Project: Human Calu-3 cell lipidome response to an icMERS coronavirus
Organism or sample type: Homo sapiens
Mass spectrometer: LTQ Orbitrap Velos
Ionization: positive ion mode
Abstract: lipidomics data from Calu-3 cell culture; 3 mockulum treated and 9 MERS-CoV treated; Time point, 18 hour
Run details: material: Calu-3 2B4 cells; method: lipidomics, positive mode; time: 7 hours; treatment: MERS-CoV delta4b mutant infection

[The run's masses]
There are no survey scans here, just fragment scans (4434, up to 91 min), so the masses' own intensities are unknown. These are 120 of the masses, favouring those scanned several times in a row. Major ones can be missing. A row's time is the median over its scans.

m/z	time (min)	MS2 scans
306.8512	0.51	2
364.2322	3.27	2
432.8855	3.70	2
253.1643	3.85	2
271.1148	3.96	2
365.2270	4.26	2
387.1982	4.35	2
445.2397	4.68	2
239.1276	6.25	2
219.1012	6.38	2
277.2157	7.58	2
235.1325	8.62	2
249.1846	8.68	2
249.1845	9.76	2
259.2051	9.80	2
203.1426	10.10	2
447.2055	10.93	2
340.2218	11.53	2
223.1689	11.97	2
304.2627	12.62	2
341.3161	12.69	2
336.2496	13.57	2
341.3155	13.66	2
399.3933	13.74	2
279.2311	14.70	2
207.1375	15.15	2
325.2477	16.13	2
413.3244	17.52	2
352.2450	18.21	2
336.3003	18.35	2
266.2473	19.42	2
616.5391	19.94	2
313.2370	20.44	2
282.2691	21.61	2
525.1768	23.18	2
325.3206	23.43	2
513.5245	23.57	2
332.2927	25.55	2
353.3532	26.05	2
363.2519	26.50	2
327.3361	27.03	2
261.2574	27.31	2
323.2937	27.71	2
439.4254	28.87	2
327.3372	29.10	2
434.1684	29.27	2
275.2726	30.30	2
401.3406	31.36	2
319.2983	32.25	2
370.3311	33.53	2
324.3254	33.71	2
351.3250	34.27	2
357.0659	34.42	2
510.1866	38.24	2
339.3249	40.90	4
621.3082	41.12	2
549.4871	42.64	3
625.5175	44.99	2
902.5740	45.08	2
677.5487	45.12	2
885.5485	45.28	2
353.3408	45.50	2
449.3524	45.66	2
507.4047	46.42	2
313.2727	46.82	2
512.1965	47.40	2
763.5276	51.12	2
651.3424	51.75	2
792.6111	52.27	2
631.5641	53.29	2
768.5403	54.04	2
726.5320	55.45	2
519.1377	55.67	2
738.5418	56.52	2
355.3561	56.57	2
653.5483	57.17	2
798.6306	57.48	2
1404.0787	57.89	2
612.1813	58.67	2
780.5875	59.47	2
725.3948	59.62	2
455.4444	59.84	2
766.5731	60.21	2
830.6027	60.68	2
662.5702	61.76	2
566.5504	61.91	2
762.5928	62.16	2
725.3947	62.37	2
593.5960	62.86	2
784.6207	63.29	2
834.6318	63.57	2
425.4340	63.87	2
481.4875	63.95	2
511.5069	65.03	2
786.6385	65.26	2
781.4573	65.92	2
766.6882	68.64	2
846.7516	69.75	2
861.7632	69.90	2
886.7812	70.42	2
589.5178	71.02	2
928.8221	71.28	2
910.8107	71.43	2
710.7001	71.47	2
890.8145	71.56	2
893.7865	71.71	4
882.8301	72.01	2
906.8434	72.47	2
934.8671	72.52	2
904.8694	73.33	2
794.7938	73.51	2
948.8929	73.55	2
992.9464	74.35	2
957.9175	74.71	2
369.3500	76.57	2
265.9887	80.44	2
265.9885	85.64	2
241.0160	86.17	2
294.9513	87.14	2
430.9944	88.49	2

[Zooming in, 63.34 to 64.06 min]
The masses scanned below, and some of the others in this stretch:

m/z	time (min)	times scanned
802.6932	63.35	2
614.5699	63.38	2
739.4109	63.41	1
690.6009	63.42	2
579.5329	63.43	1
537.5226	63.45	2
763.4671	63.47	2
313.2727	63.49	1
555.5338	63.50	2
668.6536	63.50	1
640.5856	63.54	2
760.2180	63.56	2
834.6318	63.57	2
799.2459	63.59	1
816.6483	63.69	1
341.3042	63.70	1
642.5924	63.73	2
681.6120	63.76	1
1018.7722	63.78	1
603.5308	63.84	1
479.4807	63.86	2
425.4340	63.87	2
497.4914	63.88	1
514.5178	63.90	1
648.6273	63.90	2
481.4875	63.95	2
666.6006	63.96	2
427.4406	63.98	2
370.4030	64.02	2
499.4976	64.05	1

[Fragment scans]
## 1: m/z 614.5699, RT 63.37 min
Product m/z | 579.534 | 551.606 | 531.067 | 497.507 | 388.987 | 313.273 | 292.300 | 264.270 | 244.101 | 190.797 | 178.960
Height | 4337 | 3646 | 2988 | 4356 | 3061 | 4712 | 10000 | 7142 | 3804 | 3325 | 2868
The ion is C37H76NO5+.

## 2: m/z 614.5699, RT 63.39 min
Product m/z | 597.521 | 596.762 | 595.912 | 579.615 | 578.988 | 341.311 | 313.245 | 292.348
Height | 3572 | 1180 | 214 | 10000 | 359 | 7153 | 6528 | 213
Tentative composition C37H76NO5+. This scan alone may not settle the call. Much of the strong signal is not assigned to this ion.

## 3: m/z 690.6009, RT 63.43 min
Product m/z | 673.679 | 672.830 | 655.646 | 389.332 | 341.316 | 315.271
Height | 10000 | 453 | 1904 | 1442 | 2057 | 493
Tentative composition C43H80NO5+. Much of the strong signal is not assigned to this ion.

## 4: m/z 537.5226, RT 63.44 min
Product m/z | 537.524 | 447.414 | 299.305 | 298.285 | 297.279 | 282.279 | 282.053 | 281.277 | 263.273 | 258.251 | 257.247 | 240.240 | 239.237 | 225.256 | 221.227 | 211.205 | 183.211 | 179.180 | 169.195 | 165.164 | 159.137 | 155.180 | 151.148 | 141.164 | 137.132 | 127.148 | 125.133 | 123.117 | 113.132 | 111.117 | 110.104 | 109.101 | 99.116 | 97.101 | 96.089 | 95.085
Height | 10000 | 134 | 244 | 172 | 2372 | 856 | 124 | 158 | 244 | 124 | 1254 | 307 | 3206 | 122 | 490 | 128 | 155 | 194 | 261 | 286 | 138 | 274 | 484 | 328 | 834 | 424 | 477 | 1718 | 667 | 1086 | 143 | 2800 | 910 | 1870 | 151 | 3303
Ranked ion formulas (unconfirmed): C35H69O3+ 0.88. Top candidate: [M+H]+ of C35H68O3. If C35H69O3+: assigned product ions: 297.279 C19H37O2+, 263.273 C19H35+, 257.247 C16H33O2+, 239.237 C16H31O+, 221.227 C16H29+, 183.211 C13H27+, 169.195 C12H25+, 165.164 C12H21+, 159.137 C9H19O2+, 155.180 C11H23+, 151.148 C11H19+, 141.164 C10H21+, 137.132 C10H17+, 127.148 C9H19+, 125.133 C9H17+, 123.117 C9H15+, 113.132 C8H17+, 111.117 C8H15+, 109.101 C8H13+, 99.116 C7H15+, 97.101 C7H13+, 95.085 C7H11+.

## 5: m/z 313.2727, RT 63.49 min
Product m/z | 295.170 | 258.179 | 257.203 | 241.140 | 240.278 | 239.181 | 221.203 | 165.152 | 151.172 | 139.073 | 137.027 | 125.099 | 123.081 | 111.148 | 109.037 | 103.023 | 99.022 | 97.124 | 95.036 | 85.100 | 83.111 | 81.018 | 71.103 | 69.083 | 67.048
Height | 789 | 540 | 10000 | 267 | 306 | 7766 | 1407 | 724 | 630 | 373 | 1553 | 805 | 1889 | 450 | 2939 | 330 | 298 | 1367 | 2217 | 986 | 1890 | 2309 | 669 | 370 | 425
Tentative composition C19H37O3+. This scan alone may not settle the call.

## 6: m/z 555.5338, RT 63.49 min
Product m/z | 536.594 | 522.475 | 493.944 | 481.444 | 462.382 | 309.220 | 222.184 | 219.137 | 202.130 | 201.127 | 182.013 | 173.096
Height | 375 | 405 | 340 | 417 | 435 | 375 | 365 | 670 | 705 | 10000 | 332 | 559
Tentative composition C35H71O4+. This scan alone may not settle the call.

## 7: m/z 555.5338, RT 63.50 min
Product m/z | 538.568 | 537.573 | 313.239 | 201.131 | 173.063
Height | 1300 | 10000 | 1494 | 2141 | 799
Tentative composition C35H71O4+. This scan alone may not settle the call.

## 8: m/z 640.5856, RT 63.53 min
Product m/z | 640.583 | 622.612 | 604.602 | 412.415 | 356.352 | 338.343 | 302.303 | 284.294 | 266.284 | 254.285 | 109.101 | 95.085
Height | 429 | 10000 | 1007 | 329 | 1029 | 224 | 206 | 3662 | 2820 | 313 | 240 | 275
The ion is C39H78NO5+. Much of the strong signal is not assigned to this ion.

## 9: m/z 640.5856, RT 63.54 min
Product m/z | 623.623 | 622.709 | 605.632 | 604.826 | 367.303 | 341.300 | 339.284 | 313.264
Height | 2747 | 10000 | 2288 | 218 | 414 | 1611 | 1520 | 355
Tentative composition C39H78NO5+. Much of the strong signal is not assigned to this ion.

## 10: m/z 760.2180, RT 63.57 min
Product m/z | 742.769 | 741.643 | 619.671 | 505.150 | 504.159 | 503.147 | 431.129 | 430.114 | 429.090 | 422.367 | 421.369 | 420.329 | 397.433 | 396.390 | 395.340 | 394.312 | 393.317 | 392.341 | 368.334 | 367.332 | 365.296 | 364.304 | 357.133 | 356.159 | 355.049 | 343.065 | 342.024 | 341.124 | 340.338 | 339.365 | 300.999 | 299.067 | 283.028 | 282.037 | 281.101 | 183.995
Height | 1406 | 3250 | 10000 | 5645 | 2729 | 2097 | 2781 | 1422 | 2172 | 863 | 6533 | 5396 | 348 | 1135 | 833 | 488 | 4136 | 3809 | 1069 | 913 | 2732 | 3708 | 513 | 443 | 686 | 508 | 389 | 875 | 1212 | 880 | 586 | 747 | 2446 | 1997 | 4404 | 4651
Reads as siloxane background ion. This scan alone may not settle the call.

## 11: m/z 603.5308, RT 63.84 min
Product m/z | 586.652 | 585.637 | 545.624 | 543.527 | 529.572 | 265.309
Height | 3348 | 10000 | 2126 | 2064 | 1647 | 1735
Reads as inorganic or metal-containing ion.

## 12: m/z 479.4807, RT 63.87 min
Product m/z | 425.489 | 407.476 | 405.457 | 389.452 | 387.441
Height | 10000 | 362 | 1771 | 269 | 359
Tentative composition C32H63O2+. This scan alone may not settle the call. Much of the strong signal is not assigned to this ion.

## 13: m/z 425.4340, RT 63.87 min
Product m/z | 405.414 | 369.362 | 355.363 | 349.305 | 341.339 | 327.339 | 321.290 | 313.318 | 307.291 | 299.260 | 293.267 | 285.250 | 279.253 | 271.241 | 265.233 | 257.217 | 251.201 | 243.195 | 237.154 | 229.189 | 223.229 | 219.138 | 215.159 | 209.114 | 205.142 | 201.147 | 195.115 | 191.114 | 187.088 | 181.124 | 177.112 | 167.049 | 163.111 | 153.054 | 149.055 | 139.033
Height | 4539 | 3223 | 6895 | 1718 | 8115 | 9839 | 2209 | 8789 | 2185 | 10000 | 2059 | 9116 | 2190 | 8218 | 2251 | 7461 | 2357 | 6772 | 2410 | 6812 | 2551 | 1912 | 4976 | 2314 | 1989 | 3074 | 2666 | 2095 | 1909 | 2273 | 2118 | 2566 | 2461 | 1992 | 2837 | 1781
Tentative composition C28H57O2+. Much of the strong signal is not assigned to this ion.

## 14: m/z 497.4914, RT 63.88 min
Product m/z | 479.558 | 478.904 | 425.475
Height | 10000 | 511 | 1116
Tentative composition C32H65O3+. This scan alone may not settle the call. Much of the strong signal is not assigned to this ion.

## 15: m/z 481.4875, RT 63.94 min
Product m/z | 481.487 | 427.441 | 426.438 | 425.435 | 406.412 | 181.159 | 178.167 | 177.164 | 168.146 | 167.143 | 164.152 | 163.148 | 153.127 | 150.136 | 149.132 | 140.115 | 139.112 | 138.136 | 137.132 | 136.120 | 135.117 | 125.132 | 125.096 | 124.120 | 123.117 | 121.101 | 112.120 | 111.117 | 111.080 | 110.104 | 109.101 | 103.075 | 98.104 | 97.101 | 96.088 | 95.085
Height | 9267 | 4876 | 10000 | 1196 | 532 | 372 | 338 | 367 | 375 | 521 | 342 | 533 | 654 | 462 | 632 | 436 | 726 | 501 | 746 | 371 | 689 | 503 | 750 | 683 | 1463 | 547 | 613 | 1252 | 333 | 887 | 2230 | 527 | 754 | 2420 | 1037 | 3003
Small ions: 167.143 C11H19O+, 163.148 C12H19+, 153.127 C10H17O+, 149.132 C11H17+, 139.112 C9H15O+, 137.132 C10H17+, 135.117 C10H15+, 125.132 C9H17+, 125.096 C8H13O+, 123.117 C9H15+, 121.101 C9H13+, 111.117 C8H15+, 109.101 C8H13+, 103.075 C5H11O2+, 97.101 C7H13+, 95.085 C7H11+.

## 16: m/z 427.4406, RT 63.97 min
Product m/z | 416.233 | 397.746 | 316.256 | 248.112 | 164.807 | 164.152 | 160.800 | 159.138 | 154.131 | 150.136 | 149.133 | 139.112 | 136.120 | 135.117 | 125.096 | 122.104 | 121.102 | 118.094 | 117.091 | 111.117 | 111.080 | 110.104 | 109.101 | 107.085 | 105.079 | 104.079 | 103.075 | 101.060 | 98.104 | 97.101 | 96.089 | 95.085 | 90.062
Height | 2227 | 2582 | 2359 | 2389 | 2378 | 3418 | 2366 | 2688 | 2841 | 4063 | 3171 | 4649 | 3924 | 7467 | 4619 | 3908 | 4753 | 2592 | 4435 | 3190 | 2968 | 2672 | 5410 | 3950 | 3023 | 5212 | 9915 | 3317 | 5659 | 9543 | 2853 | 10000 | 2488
Small ions: 159.138 C9H19O2+, 149.133 C11H17+, 139.112 C9H15O+, 135.117 C10H15+, 121.102 C9H13+, 117.091 C6H13O2+, 111.117 C8H15+, 111.080 C7H11O+, 109.101 C8H13+, 107.085 C8H11+, 103.075 C5H11O2+, 101.060 C5H9O2+, 97.101 C7H13+, 95.085 C7H11+.

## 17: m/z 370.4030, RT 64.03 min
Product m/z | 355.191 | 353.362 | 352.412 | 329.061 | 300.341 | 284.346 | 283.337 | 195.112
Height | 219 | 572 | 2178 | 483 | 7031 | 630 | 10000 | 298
The ion is C24H52NO+. This scan alone may not settle the call.

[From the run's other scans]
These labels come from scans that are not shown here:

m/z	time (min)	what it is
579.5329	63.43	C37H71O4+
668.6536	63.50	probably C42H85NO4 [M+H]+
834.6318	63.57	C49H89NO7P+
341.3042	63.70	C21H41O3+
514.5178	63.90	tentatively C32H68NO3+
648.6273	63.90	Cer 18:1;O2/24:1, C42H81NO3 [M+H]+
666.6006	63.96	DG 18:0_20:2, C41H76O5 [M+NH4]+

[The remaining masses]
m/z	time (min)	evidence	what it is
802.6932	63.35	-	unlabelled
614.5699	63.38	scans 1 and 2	probably C37H76NO5+
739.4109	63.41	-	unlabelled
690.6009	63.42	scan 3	tentatively C43H80NO5+ (the spectrum may be mixed)
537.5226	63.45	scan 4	unlabelled
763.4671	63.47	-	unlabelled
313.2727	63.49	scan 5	tentatively C19H37O3+
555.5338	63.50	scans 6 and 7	tentatively C35H71O4+
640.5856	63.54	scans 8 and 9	probably C39H78NO5+ (the spectrum may be mixed)
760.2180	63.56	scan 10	probably a siloxane background ion
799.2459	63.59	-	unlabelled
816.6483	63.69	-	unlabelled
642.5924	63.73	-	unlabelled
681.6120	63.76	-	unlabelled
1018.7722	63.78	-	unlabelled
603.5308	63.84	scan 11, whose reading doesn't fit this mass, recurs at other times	unlabelled (perhaps background, or a peak's tail)
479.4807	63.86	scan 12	tentatively C32H63O2+ (the spectrum may be mixed)
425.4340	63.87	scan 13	tentatively C28H57O2+ (the spectrum may be mixed)
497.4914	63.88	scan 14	tentatively C32H65O3+ (the spectrum may be mixed)
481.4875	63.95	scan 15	unlabelled
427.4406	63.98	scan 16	unlabelled
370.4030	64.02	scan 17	probably C24H52NO+
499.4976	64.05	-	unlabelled